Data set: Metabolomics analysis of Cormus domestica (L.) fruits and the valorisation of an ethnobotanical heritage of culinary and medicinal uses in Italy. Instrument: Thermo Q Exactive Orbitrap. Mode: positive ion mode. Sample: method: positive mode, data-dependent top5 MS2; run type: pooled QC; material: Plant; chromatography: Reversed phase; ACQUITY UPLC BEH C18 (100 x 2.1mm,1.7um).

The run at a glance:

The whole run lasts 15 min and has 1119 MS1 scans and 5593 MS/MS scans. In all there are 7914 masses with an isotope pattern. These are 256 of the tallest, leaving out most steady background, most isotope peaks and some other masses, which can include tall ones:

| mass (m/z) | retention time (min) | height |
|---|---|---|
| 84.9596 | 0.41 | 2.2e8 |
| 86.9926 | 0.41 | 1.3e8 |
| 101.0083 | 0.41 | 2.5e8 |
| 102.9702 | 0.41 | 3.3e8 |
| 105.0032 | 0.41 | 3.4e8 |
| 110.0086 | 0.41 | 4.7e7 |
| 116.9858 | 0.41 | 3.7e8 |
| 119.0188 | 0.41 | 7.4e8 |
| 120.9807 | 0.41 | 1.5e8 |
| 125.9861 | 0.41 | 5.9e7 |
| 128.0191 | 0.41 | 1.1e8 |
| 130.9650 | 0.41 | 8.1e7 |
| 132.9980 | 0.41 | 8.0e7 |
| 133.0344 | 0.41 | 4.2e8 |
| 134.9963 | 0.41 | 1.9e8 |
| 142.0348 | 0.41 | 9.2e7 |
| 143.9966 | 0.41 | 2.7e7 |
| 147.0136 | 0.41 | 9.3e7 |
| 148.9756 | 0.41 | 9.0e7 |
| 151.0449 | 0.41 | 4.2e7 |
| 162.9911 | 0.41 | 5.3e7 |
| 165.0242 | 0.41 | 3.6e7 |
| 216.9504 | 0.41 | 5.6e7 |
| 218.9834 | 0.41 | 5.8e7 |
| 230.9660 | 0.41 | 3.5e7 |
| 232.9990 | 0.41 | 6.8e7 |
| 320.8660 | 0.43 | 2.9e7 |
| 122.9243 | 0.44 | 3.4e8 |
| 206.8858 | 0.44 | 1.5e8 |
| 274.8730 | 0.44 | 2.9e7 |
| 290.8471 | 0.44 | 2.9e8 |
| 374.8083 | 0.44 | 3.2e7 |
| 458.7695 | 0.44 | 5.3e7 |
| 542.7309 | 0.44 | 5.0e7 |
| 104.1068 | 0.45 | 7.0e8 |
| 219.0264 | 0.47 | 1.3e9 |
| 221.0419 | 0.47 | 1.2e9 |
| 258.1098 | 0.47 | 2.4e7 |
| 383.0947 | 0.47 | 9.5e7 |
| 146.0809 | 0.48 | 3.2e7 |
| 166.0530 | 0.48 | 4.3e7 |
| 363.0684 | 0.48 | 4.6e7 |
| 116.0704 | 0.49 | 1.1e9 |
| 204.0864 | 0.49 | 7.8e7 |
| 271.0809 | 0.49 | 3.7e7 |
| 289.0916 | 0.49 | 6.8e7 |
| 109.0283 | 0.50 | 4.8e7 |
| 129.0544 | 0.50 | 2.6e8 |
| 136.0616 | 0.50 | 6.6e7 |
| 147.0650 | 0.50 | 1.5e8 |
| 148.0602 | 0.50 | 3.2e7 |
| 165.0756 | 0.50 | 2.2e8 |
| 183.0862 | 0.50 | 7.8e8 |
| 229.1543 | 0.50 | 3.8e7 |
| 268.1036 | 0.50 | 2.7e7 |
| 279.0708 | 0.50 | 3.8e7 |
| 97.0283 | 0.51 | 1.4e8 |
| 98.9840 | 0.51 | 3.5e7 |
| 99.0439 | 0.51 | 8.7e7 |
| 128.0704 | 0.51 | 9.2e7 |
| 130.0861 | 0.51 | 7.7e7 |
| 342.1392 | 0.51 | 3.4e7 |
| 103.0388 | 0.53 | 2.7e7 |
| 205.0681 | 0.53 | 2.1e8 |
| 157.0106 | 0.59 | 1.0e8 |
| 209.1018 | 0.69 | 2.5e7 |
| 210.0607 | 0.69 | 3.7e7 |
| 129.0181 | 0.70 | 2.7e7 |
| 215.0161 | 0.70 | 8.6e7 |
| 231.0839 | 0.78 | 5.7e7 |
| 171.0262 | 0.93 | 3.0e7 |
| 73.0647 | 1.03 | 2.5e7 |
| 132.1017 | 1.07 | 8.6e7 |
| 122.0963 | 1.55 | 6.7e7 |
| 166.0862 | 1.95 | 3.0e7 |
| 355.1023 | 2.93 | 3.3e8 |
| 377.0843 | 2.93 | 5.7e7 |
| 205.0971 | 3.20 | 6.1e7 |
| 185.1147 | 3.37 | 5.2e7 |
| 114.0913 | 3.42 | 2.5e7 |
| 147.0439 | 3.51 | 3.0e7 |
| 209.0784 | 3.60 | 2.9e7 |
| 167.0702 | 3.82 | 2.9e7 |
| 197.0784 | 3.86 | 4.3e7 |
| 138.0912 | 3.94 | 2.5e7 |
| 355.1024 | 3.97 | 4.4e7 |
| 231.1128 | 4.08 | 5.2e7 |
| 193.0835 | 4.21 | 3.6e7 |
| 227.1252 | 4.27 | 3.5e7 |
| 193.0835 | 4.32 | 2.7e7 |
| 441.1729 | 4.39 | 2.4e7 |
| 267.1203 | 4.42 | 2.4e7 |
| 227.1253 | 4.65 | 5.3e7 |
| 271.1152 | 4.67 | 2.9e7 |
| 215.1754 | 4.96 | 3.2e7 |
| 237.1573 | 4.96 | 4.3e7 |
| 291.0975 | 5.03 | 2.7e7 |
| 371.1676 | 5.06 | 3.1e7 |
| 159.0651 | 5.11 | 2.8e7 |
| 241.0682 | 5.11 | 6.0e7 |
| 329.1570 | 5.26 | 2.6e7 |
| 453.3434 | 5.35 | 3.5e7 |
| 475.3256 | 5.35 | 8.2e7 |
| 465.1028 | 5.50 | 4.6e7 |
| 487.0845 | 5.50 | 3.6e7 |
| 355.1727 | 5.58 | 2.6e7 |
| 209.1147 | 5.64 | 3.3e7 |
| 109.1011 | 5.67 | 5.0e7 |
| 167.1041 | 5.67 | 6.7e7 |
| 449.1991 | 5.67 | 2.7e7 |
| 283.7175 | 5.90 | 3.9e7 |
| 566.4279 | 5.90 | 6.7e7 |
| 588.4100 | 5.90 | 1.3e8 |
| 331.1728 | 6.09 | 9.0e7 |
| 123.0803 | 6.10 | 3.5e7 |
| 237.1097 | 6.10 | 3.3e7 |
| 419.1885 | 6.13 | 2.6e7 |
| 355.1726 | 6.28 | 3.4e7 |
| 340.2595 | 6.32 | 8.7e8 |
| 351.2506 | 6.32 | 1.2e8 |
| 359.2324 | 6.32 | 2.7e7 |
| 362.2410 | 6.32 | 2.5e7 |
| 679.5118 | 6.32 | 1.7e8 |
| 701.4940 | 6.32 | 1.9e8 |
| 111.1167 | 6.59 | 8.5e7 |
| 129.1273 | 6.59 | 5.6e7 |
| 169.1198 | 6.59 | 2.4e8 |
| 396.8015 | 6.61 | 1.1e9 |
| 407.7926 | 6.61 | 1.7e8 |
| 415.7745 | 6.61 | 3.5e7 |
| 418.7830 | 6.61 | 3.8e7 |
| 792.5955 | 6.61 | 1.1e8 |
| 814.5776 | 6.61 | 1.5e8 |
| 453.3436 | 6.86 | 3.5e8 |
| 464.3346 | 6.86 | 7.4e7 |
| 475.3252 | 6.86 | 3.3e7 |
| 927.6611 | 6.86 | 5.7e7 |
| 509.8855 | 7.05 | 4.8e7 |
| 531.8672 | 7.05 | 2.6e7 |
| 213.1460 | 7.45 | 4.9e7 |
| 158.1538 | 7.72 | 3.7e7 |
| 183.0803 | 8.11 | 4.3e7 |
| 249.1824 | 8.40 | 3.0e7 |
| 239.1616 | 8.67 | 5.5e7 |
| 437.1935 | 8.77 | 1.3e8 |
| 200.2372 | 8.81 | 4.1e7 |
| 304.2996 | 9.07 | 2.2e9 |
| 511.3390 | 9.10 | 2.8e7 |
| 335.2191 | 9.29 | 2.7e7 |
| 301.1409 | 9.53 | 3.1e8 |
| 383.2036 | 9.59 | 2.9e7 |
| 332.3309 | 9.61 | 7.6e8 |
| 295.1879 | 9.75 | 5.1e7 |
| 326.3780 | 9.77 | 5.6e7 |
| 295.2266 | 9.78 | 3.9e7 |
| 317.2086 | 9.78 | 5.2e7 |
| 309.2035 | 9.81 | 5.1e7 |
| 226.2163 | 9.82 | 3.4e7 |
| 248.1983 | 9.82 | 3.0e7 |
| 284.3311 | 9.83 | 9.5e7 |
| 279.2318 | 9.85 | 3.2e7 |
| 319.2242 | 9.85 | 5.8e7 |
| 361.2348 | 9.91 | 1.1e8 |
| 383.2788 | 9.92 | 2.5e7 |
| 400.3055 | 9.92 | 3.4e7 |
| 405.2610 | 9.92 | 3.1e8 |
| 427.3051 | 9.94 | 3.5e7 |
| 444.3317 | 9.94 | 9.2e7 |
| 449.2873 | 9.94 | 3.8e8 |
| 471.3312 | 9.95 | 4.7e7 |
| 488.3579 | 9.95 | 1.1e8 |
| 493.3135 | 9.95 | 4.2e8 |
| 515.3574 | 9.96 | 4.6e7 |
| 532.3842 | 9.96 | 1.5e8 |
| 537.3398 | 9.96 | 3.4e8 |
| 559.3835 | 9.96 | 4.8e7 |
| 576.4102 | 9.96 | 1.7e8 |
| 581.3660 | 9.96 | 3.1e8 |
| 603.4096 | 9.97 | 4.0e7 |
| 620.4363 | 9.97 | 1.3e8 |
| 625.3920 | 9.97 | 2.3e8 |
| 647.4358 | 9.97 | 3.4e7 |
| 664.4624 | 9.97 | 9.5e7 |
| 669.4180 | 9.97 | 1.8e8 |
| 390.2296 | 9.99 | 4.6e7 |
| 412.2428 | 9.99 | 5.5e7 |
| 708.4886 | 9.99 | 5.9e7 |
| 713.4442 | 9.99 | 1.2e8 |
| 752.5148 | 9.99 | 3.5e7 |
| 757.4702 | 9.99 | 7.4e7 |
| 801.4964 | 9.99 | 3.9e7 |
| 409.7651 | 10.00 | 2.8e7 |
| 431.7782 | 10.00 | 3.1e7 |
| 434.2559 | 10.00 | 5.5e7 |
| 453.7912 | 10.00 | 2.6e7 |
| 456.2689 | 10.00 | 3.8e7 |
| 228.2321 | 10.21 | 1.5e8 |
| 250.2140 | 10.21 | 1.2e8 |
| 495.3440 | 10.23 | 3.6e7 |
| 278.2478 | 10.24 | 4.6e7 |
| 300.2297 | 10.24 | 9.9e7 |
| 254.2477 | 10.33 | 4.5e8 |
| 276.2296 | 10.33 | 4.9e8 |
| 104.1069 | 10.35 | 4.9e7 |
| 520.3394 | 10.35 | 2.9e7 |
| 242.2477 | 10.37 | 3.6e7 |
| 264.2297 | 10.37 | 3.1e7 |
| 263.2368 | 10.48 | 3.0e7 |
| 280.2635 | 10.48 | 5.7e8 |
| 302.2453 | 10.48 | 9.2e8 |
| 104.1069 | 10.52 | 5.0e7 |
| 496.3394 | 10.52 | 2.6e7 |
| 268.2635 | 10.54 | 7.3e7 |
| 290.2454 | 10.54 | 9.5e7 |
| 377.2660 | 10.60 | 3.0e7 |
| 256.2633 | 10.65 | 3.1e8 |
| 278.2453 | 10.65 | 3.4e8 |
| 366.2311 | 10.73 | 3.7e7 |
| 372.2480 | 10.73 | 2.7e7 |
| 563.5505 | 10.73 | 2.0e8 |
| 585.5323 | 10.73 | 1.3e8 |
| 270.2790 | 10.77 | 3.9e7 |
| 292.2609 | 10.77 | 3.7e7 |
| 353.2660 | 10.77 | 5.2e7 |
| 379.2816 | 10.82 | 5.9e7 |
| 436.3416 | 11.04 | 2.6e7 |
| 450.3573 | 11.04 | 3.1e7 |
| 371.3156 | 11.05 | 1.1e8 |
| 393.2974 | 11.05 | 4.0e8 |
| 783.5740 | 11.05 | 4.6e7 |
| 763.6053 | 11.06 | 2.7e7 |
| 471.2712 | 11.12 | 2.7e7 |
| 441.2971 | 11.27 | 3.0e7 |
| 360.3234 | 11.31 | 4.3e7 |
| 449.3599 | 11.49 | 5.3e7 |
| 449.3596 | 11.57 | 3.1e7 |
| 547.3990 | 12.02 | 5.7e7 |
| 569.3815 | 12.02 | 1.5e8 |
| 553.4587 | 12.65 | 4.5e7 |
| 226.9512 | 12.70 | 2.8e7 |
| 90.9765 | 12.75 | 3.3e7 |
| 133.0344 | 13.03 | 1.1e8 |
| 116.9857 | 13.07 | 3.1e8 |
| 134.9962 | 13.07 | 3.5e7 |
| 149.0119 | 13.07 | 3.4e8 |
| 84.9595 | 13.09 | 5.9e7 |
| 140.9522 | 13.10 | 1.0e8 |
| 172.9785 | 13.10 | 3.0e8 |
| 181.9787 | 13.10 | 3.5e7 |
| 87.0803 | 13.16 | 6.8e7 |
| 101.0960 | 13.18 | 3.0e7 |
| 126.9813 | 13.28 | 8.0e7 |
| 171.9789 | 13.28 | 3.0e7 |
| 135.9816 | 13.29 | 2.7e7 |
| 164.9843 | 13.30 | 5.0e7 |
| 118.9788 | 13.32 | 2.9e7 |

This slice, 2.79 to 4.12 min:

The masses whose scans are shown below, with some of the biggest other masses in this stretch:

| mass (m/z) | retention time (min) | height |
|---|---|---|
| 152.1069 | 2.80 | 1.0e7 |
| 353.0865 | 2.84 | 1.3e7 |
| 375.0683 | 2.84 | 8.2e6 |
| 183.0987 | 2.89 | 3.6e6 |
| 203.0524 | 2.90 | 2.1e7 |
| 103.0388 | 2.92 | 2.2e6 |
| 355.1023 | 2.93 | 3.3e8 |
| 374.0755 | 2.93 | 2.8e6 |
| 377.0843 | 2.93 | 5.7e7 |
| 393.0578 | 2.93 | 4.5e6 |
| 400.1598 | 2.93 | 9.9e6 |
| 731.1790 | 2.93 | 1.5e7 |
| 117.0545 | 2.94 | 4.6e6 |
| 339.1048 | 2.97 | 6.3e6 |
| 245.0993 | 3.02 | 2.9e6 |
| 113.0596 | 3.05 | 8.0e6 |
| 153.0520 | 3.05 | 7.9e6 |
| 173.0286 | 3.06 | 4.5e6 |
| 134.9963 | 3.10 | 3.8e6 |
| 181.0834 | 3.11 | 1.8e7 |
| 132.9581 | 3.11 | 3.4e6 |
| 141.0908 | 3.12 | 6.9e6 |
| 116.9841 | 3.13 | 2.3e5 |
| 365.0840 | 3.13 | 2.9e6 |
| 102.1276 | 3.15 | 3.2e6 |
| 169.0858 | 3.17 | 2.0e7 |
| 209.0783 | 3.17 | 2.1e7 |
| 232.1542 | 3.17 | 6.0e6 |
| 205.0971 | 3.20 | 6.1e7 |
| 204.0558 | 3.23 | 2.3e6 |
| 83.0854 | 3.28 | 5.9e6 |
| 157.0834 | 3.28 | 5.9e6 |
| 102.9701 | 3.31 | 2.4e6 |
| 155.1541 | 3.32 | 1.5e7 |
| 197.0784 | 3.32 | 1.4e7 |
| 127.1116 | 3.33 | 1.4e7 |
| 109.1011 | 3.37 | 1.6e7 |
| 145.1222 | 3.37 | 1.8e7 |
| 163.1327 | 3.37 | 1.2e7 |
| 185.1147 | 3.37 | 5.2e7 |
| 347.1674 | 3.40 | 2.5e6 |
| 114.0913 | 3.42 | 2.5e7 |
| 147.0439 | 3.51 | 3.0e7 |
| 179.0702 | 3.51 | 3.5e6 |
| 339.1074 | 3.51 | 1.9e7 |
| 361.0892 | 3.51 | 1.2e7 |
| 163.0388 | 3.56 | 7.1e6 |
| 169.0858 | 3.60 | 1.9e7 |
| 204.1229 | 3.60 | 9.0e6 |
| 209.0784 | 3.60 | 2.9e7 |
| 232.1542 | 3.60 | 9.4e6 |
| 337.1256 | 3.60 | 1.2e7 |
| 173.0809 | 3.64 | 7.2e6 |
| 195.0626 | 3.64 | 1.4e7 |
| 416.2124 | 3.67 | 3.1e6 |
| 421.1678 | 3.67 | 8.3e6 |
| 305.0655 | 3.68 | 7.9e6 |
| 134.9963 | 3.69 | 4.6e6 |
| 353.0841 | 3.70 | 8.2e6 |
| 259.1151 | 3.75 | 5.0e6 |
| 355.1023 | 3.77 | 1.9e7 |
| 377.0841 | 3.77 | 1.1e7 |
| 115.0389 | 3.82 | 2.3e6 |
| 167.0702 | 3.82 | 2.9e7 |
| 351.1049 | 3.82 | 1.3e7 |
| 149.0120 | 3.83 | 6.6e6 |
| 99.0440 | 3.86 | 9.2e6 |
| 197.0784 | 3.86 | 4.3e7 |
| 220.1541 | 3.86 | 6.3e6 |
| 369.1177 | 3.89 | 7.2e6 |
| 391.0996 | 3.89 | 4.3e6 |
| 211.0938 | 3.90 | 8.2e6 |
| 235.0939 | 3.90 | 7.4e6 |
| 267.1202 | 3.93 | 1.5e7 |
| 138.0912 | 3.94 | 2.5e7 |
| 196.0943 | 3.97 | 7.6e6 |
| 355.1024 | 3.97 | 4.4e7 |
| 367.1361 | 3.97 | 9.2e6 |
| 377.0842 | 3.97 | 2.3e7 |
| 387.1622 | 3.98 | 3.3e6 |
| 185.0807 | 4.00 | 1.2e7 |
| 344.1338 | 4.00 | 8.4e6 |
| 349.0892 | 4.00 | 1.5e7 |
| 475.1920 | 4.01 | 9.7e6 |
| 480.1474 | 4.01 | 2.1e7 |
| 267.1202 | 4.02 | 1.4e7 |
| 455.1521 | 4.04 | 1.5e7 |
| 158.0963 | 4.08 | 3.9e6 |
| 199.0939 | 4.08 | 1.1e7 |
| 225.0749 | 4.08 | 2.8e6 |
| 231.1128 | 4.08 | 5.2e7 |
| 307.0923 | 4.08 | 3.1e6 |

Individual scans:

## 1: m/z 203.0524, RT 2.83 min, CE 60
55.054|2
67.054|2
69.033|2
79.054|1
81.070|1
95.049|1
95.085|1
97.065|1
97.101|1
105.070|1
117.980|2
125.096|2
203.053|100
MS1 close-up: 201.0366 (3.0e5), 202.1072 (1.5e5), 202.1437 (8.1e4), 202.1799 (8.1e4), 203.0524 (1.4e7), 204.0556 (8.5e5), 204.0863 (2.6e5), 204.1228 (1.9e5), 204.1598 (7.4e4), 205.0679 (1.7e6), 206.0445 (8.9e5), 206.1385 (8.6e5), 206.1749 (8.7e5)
Best ion formula, uncertain: C6H12NaO6+. This scan alone may not settle the call.
Assigned peaks: 55.054 C4H7+ | 67.054 C5H7+ | 69.033 C4H5O+ | 95.049 C6H7O+ | 203.053 precursor

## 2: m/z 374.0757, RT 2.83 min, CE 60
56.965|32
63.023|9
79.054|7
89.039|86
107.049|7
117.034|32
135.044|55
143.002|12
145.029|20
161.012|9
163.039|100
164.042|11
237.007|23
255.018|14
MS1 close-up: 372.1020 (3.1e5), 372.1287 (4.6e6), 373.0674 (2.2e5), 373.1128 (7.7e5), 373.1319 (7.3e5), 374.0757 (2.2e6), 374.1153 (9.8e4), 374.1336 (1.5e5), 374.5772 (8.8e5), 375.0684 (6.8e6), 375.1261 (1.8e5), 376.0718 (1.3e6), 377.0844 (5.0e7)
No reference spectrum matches. No formula scored well. Fragments with one fitting formula: 107.049 C7H7O+, 89.039 C7H5+, 79.054 C6H7+, 63.023 C5H3+.

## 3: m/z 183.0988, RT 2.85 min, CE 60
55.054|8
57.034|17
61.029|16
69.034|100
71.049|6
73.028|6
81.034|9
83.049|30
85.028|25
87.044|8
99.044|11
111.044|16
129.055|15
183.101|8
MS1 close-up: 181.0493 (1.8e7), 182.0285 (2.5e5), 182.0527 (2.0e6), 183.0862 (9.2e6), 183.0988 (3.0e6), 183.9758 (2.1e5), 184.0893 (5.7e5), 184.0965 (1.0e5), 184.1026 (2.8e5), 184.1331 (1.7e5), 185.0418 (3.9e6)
Best ion formula, uncertain: C8H16NaO3+. Another ion of the same compound would help confirm this. The spectrum may be mixed.
Assigned peaks: 55.054 C4H7+ | 57.034 C3H5O+ | 61.029 C2H5O2+ | 69.034 C4H5O+ | 71.049 C4H7O+ | 73.028 C3H5O2+ | 81.034 C5H5O+ | 83.049 C5H7O+ | 85.028 C4H5O2+ | 87.044 C4H7O2+ | 99.044 C5H7O2+ | 183.101 precursor

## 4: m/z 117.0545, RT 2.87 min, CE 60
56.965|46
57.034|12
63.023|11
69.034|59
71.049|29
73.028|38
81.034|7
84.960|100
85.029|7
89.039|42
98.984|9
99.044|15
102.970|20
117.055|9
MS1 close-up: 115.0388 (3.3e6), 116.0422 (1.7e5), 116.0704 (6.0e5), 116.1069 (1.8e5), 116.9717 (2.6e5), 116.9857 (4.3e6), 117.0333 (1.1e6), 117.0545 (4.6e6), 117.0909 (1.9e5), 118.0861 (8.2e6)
Likely formula C5H8O3 ([M+H]+, ion C5H9O3+). Much of the strong signal is not assigned to this ion. The spectrum may be mixed.

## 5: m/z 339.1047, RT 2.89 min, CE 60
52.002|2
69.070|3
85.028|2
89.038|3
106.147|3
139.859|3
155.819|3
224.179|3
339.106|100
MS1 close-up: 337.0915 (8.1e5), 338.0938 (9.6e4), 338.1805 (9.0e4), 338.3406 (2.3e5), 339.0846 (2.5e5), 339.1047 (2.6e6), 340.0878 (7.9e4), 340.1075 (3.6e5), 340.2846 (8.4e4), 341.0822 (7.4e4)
Best ion formula, uncertain: C14H20NaO8+. This scan alone may not settle the call.

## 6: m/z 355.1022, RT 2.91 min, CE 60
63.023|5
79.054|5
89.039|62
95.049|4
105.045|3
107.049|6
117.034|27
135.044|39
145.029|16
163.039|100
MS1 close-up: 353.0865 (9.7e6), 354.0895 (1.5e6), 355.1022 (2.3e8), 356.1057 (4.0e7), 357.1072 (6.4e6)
[M+H]+ of Chlorogenic Acid (C16H18O9); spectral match. O=C(C=Cc1ccc(O)c(O)c1)OC1CC(O)(C(=O)O)CC(O)C1O Could also be Cryptochlorogenic acid (O=C(C=Cc1ccc(O)c(O)c1)OC1C(O)CC(O)(C(=O)O)CC1O).
Assigned peaks: 63.023 C5H3+ | 79.054 C6H7+ | 89.039 C7H5+ | 95.049 C6H7O+ | 107.049 C7H7O+ | 117.034 C8H5O+ | 135.044 C8H7O2+ | 145.029 C9H5O2+ | 163.039 C9H7O3+

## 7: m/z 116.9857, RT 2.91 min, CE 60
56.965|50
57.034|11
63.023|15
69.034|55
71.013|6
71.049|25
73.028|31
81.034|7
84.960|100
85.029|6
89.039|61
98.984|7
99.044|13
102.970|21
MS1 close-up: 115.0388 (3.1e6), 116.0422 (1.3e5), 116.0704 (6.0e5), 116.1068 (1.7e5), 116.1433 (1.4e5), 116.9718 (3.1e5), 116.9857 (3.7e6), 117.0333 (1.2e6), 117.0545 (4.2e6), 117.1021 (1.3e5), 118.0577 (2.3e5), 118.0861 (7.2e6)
Reads as inorganic or metal-containing ion. This scan alone may not settle the call. The spectrum may be mixed.

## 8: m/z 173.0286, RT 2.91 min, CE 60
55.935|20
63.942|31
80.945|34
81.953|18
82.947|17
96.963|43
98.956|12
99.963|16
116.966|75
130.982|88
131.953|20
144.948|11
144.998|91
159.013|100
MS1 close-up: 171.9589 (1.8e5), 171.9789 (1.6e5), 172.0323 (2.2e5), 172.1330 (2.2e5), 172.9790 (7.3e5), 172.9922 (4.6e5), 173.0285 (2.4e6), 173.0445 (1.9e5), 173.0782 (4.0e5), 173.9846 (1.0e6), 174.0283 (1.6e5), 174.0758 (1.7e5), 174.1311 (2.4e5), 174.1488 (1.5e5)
Reads as inorganic or metal-containing ion.

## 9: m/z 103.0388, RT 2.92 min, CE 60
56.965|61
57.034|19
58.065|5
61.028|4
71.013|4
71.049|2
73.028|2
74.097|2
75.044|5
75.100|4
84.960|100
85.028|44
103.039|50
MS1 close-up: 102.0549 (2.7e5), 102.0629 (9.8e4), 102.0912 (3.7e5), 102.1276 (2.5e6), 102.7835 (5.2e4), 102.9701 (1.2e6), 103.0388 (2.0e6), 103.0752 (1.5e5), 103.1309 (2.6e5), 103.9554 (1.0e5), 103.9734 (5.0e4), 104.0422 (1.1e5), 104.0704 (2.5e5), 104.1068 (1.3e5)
Likely formula C4H6O3 ([M+H]+, ion C4H7O3+).

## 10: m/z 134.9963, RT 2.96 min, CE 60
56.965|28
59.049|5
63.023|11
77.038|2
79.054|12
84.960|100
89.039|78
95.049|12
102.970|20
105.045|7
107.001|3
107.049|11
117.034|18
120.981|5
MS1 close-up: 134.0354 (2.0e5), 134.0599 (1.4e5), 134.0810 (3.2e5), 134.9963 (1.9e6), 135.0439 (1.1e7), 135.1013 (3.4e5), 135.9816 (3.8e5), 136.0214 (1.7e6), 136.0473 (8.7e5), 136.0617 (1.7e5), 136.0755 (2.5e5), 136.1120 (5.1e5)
Reads as calcium adduct ion (CaC2H7O4+). This scan alone may not settle the call. The spectrum may be mixed.

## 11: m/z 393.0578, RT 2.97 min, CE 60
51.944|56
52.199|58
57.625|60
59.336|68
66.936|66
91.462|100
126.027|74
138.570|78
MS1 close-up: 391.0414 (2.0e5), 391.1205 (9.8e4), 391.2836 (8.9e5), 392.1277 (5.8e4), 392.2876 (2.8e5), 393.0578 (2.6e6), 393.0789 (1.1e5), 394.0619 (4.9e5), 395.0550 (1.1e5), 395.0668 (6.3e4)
Appears at about the same time as scan 6, and together they fit one molecule, C16H18O9, as [M+H]+ there and [M+K]+ here. So this ion is probably C16H18KO9+.

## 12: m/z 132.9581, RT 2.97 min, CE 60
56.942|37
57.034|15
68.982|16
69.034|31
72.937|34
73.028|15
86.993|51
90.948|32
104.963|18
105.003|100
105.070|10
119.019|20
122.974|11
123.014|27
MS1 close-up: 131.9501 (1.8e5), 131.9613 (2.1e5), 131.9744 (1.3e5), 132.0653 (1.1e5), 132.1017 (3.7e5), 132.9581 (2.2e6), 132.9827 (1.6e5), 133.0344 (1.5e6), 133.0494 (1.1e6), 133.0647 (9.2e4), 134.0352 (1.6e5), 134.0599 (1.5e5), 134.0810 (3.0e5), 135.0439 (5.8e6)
Reads as iron adduct ion (FeC2H5O3+). The spectrum may be mixed.

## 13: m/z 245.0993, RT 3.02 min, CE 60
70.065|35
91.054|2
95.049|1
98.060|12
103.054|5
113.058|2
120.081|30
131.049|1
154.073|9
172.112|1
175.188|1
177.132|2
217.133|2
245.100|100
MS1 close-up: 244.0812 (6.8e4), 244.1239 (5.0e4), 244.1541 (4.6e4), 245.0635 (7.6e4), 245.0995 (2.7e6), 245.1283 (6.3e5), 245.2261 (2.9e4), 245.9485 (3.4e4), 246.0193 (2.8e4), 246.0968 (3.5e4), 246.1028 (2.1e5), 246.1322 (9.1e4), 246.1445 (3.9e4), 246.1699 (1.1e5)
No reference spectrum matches. No formula scored well. Fragments with one fitting formula: 120.081 C8H10N+, 103.054 C8H7+, 98.060 C5H8NO+, 91.054 C7H7+, 70.065 C4H8N+. Possible markers: 120.081 (phenylalanine immonium), 70.065 (proline immonium).

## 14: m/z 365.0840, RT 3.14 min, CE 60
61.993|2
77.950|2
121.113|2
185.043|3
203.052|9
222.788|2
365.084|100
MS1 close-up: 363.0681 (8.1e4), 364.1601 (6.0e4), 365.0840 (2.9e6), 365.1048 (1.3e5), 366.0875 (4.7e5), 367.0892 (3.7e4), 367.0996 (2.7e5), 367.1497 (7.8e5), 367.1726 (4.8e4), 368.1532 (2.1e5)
Best ion formula, uncertain: C15H18NaO9+.
Structure candidates for C15H18O9 [M+Na]+, most likely first: Caffeic acid 3-glucoside, O=C(O)C=Cc1ccc(O)c(OC2OC(CO)C(O)C(O)C2O)c1, p=11% | none of these, p=89%
Assigned peaks: 185.043 C6H10NaO5+ | 203.052 C6H12NaO6+ | 365.084 precursor

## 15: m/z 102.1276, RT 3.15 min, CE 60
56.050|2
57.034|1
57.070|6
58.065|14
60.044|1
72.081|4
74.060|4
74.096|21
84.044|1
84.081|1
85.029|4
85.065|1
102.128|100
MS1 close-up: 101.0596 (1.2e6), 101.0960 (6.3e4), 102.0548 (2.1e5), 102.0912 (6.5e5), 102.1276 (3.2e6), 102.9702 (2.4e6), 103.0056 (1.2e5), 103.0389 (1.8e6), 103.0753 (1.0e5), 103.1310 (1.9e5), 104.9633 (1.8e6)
[M+H]+ of C6H15N; best candidate, uncertain: Triethylamine, CCN(CC)CC.
Structure candidates for C6H15N [M+H]+, most likely first: Triethylamine, CCN(CC)CC, p=60% | none of these, p=40%
Assigned peaks: 57.070 C4H9+ | 58.065 C3H8N+ | 72.081 C4H10N+ | 74.096 C4H12N+ | 102.128 precursor

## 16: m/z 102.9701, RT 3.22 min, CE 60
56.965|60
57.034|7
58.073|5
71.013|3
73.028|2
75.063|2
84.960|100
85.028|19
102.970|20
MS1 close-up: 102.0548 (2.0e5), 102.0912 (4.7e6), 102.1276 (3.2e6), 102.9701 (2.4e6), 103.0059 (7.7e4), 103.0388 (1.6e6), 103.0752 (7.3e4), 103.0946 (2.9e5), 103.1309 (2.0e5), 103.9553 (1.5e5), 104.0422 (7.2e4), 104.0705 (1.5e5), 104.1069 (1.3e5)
Reads as inorganic or metal-containing ion.

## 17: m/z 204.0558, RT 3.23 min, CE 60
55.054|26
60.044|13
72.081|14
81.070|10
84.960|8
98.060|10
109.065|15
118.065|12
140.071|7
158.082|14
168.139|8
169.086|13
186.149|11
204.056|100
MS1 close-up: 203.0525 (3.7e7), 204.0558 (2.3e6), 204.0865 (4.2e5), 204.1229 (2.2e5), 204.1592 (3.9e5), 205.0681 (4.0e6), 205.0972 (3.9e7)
Best ion formula, uncertain: C6H12NaO6+. What was isolated is the M+1 isotope of that ion.

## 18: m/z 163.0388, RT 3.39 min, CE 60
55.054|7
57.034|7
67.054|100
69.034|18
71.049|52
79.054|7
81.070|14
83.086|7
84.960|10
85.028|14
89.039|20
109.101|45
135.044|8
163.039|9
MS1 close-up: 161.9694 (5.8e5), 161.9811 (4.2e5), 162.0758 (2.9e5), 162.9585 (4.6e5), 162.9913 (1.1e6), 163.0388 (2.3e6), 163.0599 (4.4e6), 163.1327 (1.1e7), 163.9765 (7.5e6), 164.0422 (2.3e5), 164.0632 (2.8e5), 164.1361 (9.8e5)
Best ion formula, uncertain: C9H7O3+. The spectrum may be mixed.

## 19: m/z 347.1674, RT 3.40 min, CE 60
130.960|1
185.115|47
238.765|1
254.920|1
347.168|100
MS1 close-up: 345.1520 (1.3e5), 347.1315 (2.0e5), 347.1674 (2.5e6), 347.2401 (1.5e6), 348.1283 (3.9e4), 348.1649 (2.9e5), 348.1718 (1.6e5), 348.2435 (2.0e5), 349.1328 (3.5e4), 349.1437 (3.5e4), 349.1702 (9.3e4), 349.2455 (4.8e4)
Best ion formula, uncertain: C14H28NaO8+.
Assigned peaks: 185.115 C8H18NaO3+ | 347.168 precursor

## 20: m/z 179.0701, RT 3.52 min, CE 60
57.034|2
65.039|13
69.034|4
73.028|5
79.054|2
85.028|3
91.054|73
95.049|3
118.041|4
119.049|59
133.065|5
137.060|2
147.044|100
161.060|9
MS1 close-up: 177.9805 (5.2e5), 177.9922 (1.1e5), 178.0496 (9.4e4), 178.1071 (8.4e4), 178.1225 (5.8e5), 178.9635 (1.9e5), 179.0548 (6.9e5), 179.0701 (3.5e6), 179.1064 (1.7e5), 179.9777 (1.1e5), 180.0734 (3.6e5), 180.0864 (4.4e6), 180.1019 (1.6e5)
[M+H]+ of C10H10O3; best candidate, uncertain: Methyl 4-hydroxycinnamate, COC(=O)C=Cc1ccc(O)cc1.
Structure candidates for C10H10O3 [M+H]+, most likely first: Methyl 4-hydroxycinnamate, COC(=O)C=Cc1ccc(O)cc1, p=67% | none of these, p=33%
Assigned peaks: 65.039 C5H5+ | 73.028 C3H5O2+ | 91.054 C7H7+ | 119.049 C8H7O+ | 133.065 C9H9O+ | 147.044 C9H7O2+ | 161.060 C10H9O2+

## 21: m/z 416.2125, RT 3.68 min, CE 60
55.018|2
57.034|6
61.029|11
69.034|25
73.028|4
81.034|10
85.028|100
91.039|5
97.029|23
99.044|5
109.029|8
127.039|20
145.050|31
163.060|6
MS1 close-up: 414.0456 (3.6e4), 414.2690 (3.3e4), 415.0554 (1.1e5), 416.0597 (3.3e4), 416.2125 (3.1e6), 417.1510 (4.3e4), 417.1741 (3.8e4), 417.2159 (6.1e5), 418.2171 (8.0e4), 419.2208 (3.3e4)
[M+NH4]+ of C16H30O11; a weak lead is CCCCOC1OC(CO)C(OC2OC(CO)C(O)C(O)C2O)C(O)C1O or something close to it.
Structure candidates for C16H30O11 [M+NH4]+, most likely first: CCCCOC1OC(CO)C(OC2OC(CO)C(O)C(O)C2O)C(O)C1O, p=34% | none of these, p=66%
Assigned peaks: 57.034 C3H5O+ | 61.029 C2H5O2+ | 69.034 C4H5O+ | 73.028 C3H5O2+ | 81.034 C5H5O+ | 85.028 C4H5O2+ | 91.039 C3H7O3+ | 97.029 C5H5O2+ | 99.044 C5H7O2+ | 109.029 C6H5O2+ | 127.039 C6H7O3+ | 145.050 C6H9O4+ | 163.060 C6H11O5+

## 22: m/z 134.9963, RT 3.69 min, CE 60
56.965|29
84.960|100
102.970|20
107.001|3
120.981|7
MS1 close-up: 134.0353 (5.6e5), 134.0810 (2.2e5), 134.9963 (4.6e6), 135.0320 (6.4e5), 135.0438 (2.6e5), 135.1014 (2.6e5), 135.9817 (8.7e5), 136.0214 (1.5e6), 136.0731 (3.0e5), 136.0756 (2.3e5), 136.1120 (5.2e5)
Reads as calcium adduct ion (CaC2H7O4+).

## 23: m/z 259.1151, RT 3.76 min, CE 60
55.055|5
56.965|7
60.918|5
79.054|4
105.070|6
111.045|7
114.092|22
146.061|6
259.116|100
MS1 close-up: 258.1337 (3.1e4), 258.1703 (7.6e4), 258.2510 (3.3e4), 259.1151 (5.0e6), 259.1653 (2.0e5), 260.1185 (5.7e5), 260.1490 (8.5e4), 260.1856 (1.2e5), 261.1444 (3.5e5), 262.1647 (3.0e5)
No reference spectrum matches. No formula scored well. Fragments with one fitting formula: 114.092 C6H12NO+, 105.070 C8H9+, 79.054 C6H7+, 55.055 C4H7+.

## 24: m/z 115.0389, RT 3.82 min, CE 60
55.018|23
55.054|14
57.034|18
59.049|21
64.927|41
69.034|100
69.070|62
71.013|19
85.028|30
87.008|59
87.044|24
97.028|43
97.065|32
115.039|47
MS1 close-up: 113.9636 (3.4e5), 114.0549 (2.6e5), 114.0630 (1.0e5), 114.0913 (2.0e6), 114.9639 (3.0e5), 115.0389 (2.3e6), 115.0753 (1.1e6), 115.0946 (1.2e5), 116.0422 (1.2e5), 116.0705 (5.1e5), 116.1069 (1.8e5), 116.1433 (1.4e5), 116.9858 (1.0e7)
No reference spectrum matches. No formula scored well. Precursor loses H2O to 97.028, C2H4 to 87.008, CH2O to 85.028, CH2O2 to 69.034. Fragments with one fitting formula: 97.028 C5H5O2+, 87.044 C4H7O2+, 87.008 C3H3O3+, 85.028 C4H5O2+, 71.013 C3H3O2+, 69.034 C4H5O+, 59.049 C3H7O+, 57.034 C3H5O+, 55.054 C4H7+, 55.018 C3H3O+.

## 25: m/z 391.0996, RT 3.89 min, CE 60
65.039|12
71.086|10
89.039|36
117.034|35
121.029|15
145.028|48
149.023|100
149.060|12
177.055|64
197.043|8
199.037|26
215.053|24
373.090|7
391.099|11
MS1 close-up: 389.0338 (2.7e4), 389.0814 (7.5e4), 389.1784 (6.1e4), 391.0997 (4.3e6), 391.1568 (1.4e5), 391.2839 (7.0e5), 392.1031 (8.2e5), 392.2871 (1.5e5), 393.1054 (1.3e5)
[M+Na]+ of C17H20O9; best candidate, uncertain: 3-O-Feruloylquinic acid, COc1cc(C=CC(=O)OC2CC(O)(C(=O)O)CC(O)C2O)ccc1O.
Structure candidates for C17H20O9 [M+Na]+, most likely first: 3-O-Feruloylquinic acid, COc1cc(C=CC(=O)OC2CC(O)(C(=O)O)CC(O)C2O)ccc1O, p=67% | 4-Feruloylquinic acid, COc1cc(C=CC(=O)OC2C(O)CC(O)(C(=O)O)CC2O)ccc1O, p=12% | COc1ccc(C=CC(=O)OC2C(O)CC(O)(C(=O)O)CC2O)cc1O, p=3% | none of these, p=18%
Assigned peaks: 65.039 C5H5+ | 71.086 C5H11+ | 89.039 C7H5+ | 117.034 C8H5O+ | 121.029 C7H5O2+ | 145.028 C9H5O2+ | 149.023 C8H5O3+ | 149.060 C9H9O2+ | 177.055 C10H9O3+ | 197.043 C7H10NaO5+ | 199.037 C10H8NaO3+ | 215.053 C7H12NaO6+ | 373.090 C17H18NaO8+ | 391.099 precursor

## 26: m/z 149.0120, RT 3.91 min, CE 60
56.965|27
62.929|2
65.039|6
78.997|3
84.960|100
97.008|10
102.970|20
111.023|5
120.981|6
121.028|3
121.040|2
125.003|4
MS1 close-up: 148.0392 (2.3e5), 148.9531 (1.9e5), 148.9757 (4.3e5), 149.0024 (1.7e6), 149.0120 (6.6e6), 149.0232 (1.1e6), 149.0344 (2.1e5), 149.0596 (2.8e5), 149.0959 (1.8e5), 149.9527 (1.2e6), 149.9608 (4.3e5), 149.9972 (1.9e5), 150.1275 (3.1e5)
Reads as calcium adduct ion (CaC3H9O4+).

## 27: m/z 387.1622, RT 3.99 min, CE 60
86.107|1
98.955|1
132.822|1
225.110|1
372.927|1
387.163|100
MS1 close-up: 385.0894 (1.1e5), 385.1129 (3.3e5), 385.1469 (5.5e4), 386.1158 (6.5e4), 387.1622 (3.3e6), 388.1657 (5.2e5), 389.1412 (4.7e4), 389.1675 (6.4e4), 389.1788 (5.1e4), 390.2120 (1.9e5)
Best ion formula, uncertain: C16H28NaO9+. This scan alone may not settle the call.

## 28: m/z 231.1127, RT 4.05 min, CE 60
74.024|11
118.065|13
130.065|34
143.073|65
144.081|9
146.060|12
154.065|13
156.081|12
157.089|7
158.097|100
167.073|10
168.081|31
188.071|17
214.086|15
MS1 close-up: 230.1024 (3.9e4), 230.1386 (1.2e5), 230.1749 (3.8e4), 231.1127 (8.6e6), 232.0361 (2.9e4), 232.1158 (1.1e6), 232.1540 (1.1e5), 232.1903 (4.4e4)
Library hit: Tetrahydroharman-3-carboxylic acid; C13H14N2O2; [M+H]+; C(=O)(O)C1Cc2c([nH]c3ccccc23)C(C)N1.
Assigned peaks: 74.024 C2H4NO2+ | 118.065 C8H8N+ | 130.065 C9H8N+ indolylmethyl (quinolinium) | 143.073 C10H9N+• | 144.081 C10H10N+ | 146.060 C9H8NO+ | 154.065 C11H8N+ | 156.081 C11H10N+ | 158.097 C11H12N+ | 168.081 C12H10N+ | 188.071 C11H10NO2+ | 214.086 C13H12NO2+

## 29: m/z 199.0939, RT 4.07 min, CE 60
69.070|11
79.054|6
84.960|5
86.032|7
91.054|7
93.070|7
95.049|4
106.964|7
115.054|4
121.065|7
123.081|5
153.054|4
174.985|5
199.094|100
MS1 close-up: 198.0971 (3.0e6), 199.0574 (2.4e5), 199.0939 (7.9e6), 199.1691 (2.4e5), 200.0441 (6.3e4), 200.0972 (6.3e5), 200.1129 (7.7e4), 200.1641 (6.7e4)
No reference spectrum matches. No formula scored well. Fragments with one fitting formula: 153.054 C8H9O3+, 69.070 C5H9+.

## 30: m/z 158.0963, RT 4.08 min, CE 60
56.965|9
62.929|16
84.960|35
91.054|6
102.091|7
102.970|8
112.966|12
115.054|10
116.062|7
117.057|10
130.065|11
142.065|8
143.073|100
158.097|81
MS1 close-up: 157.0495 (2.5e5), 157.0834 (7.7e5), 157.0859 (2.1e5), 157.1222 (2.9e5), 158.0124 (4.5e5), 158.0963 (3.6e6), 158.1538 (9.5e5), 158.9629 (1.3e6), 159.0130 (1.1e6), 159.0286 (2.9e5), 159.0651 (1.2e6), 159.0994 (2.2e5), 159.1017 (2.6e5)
Elutes with scan 28, which has this ion among its fragments, so it may be a piece broken off in the ion source. From this scan alone: Ion formula C11H12N+; adduct and structure open. May be an in-source fragment.
Assigned peaks: 91.054 C7H7+ | 115.054 C9H7+ | 117.057 C8H7N+• | 130.065 C9H8N+ | 142.065 C10H8N+ | 143.073 C10H9N+• | 158.097 precursor

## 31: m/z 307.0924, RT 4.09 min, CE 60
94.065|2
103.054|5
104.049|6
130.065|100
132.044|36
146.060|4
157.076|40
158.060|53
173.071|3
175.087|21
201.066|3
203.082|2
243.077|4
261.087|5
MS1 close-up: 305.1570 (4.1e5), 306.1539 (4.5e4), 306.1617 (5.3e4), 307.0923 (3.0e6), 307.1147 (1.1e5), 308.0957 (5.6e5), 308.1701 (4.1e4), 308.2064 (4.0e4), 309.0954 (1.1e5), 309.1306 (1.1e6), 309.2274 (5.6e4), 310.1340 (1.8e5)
Likely formula C14H14N2O6 ([M+H]+, ion C14H15N2O6+).
Assigned peaks: 103.054 C8H7+ | 104.049 C7H6N+ | 130.065 C9H8N+ | 132.044 C8H6NO+ | 157.076 C10H9N2+ | 158.060 C10H8NO+ | 175.087 C10H11N2O+ | 261.087 C13H13N2O4+

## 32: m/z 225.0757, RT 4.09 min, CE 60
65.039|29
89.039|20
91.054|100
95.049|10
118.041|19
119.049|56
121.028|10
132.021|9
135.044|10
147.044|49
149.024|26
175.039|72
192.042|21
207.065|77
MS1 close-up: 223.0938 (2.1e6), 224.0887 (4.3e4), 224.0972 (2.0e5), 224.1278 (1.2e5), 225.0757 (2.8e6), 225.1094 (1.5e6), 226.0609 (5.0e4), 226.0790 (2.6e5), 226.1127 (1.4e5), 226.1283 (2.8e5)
Putatively Sinapic acid (C11H12O5, [M+H]+): COc1cc(C=CC(=O)O)cc(OC)c1O Stereochemistry is not determined.
Assigned peaks: 65.039 C5H5+ | 89.039 C7H5+ | 91.054 C7H7+ benzyl/tropylium | 95.049 C6H7O+ | 118.041 C8H6O+• | 119.049 C8H7O+ | 121.028 C7H5O2+ | 135.044 C8H7O2+ | 147.044 C9H7O2+ coumaroyl acylium | 149.024 C8H5O3+ | 175.039 C10H7O3+ | 192.042 C10H8O4+• | 207.065 C11H11O4+

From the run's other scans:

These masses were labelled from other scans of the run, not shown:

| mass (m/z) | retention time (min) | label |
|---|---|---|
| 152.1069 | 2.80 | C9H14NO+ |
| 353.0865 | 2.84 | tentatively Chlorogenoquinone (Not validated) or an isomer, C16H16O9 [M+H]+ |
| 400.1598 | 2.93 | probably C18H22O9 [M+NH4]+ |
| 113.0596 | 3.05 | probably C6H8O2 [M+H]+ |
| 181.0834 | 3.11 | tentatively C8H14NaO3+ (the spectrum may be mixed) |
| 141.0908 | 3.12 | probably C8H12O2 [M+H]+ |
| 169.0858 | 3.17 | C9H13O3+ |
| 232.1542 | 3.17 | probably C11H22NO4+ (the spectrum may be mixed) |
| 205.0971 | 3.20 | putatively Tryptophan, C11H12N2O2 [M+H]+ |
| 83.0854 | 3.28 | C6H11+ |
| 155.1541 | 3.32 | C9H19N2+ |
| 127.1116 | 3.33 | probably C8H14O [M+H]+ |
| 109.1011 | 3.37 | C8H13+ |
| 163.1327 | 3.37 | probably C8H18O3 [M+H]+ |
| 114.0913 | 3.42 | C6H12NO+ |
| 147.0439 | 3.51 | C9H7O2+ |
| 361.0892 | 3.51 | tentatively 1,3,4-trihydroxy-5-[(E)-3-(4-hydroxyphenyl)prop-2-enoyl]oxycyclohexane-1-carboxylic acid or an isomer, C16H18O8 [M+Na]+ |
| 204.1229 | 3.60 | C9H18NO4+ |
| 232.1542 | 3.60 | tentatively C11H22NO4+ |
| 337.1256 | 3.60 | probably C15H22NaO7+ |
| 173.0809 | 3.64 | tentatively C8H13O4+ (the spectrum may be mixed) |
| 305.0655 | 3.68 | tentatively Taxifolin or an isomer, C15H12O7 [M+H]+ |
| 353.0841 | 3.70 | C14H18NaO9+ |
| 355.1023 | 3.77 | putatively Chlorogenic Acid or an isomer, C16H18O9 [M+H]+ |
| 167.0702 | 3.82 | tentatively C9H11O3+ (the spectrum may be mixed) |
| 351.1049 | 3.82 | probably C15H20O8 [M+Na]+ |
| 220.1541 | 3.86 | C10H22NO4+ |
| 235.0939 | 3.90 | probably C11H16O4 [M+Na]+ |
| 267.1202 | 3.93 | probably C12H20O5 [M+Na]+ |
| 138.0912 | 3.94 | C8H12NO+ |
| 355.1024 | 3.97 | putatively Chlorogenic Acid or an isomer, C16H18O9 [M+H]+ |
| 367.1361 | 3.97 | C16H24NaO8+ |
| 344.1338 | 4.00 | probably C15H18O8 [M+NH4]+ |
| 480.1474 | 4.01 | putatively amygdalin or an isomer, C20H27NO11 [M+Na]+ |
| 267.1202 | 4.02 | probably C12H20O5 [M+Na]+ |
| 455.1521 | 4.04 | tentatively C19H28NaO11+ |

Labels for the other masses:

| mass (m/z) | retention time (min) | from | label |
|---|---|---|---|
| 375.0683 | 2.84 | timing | probably [M+Na]+ of the molecule that gives 353.0865 (tentatively Chlorogenoquinone (Not validated) or an isomer) |
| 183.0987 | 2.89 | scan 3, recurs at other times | tentatively C8H16NaO3+ (the spectrum may be mixed) (perhaps background, or a peak's tail) |
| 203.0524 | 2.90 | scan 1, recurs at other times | tentatively C6H12NaO6+ (perhaps background, or a peak's tail) |
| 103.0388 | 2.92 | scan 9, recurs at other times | probably C4H6O3 [M+H]+ (perhaps background, or a peak's tail) |
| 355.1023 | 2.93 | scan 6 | putatively Chlorogenic Acid or an isomer, C16H18O9 [M+H]+ |
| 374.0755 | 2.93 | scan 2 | unknown |
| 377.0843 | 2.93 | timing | probably [M+Na]+ of the molecule that gives 355.1023 (putatively Chlorogenic Acid or an isomer) |
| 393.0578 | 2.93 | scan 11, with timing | probably [M+K]+ of the molecule that gives 355.1023 (putatively Chlorogenic Acid or an isomer) |
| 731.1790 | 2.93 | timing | probably [2M+Na]+ of the molecule that gives 355.1023 (putatively Chlorogenic Acid or an isomer) |
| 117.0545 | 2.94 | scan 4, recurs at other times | probably C5H8O3 [M+H]+ (the spectrum may be mixed) (perhaps background, or a peak's tail) |
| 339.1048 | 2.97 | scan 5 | tentatively C14H20NaO8+ |
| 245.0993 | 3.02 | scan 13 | unknown |
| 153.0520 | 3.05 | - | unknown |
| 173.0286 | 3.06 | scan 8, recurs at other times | probably an inorganic or metal-containing ion (perhaps background, or a peak's tail) |
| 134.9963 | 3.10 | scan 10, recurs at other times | probably a calcium adduct ion (perhaps background, or a peak's tail) |
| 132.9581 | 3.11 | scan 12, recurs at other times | probably an iron adduct ion (perhaps background, or a peak's tail) |
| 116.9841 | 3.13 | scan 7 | probably an inorganic or metal-containing ion |
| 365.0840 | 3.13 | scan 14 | tentatively C15H18NaO9+ |
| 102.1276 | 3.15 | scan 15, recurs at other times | tentatively Triethylamine, C6H15N [M+H]+, usually a lab contaminant (perhaps background, or a peak's tail) |
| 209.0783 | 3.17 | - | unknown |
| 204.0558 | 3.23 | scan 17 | perhaps an isotope peak of C6H12NaO6+ |
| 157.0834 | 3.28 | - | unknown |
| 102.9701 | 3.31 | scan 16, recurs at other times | probably an inorganic or metal-containing ion (perhaps background, or a peak's tail) |
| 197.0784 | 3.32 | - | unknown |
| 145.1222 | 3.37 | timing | probably [M+H-H2O]+ of the molecule that gives 163.1327 (C8H18O3) |
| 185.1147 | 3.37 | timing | probably [M+Na]+ of the molecule that gives 163.1327 (C8H18O3) |
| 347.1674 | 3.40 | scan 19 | tentatively C14H28NaO8+ |
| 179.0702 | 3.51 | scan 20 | tentatively Methyl 4-hydroxycinnamate, C10H10O3 [M+H]+ |
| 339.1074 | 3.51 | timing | probably [M+H]+ of the molecule that gives 361.0892 (C16H18O8) |
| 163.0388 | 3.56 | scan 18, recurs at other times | tentatively C9H7O3+ (the spectrum may be mixed) (perhaps background, or a peak's tail) |
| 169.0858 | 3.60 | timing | probably [M+H-H2O]+ of the molecule that gives 204.1229 (C9H14O4) |
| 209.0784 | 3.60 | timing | probably [M+Na]+ of the molecule that gives 204.1229 (C9H14O4) |
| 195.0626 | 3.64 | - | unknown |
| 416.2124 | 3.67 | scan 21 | tentatively CCCCOC1OC(CO)C(OC2OC(CO)C(O)C(O)C2O)C(O)C1O or an isomer, C16H30O11 [M+NH4]+ |
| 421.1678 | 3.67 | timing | probably [M+Na]+ of the molecule that gives 416.2124 (tentatively CCCCOC1OC(CO)C(OC2OC(CO)C(O)C(O)C2O)C(O)C1O or an isomer) |
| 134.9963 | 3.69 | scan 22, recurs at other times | probably a calcium adduct ion (perhaps background, or a peak's tail) |
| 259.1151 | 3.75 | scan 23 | unknown |
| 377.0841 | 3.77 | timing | probably [M+Na]+ of the molecule that gives 355.1023 (putatively Chlorogenic Acid or an isomer) |
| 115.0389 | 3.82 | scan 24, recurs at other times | unknown (perhaps background, or a peak's tail) |
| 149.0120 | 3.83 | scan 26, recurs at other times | probably a calcium adduct ion (perhaps background, or a peak's tail) |
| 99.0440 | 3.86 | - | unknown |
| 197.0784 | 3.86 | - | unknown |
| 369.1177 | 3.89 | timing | probably [M+H]+ of the molecule that gives 391.0996 (tentatively 3-O-Feruloylquinic acid) |
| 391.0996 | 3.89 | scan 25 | tentatively 3-O-Feruloylquinic acid, C17H20O9 [M+Na]+ |
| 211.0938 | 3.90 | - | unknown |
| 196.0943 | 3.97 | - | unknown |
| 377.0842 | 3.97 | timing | probably [M+Na]+ of the molecule that gives 355.1024 (putatively Chlorogenic Acid or an isomer) |
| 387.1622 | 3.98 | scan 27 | tentatively C16H28NaO9+ |
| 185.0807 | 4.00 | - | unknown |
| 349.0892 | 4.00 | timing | probably [M+Na]+ of the molecule that gives 344.1338 (C15H18O8) |
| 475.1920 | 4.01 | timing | probably [M+NH4]+ of the molecule that gives 480.1474 (putatively amygdalin or an isomer) |
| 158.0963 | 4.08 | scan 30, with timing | C11H12N+, probably an in-source fragment of the molecule that gives 231.1128 (putatively Tetrahydroharman-3-carboxylic acid) |
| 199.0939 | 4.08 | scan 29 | unknown |
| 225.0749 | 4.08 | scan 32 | putatively Sinapic acid, C11H12O5 [M+H]+ |
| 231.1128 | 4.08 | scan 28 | putatively Tetrahydroharman-3-carboxylic acid, C13H14N2O2 [M+H]+ |
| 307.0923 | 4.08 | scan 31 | probably C14H14N2O6 [M+H]+ |

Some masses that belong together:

- At 2.84 min, 2 masses probably come from one molecule, tentatively Chlorogenoquinone (Not validated) or an isomer (C16H16O9): 353.0865 [M+H]+ and 375.0683 [M+Na]+.
- At 2.93 min, 4 masses probably come from one molecule, putatively Chlorogenic Acid or an isomer (C16H18O9): 355.1023 [M+H]+, 377.0843 [M+Na]+, 393.0578 [M+K]+ and 731.1790 [2M+Na]+.
- At 3.37 min, 3 masses probably come from one molecule, C8H18O3: 163.1327 [M+H]+, 185.1147 [M+Na]+ and 145.1222 [M+H-H2O]+.
- At 3.51 min, 2 masses probably come from one molecule, tentatively 1,3,4-trihydroxy-5-[(E)-3-(4-hydroxyphenyl)prop-2-enoyl]oxycyclohexane-1-carboxylic acid or an isomer (C16H18O8): 361.0892 [M+Na]+ and 339.1074 [M+H]+.
- At 3.60 min, 3 masses probably come from one molecule, C9H14O4: 204.1229 [M+NH4]+, 209.0784 [M+Na]+ and 169.0858 [M+H-H2O]+.
- At 3.67 min, 2 masses probably come from one molecule, tentatively CCCCOC1OC(CO)C(OC2OC(CO)C(O)C(O)C2O)C(O)C1O or an isomer (C16H30O11): 416.2124 [M+NH4]+ and 421.1678 [M+Na]+.
- At 3.77 min, 2 masses probably come from one molecule, putatively Chlorogenic Acid or an isomer (C16H18O9): 355.1023 [M+H]+ and 377.0841 [M+Na]+.
- At 3.89 min, 2 masses probably come from one molecule, tentatively 3-O-Feruloylquinic acid (C17H20O9): 391.0996 [M+Na]+ and 369.1177 [M+H]+.
- At 3.97 min, 2 masses probably come from one molecule, putatively Chlorogenic Acid or an isomer (C16H18O9): 355.1024 [M+H]+ and 377.0842 [M+Na]+.
- At 4.00 min, 2 masses probably come from one molecule, C15H18O8: 344.1338 [M+NH4]+ and 349.0892 [M+Na]+.
- At 4.01 min, 2 masses probably come from one molecule, putatively amygdalin or an isomer (C20H27NO11): 480.1474 [M+Na]+ and 475.1920 [M+NH4]+.
- At 4.08 min, 2 masses probably come from one molecule, putatively Tetrahydroharman-3-carboxylic acid (C13H14N2O2): 231.1128 [M+H]+ and 158.0963 fragment.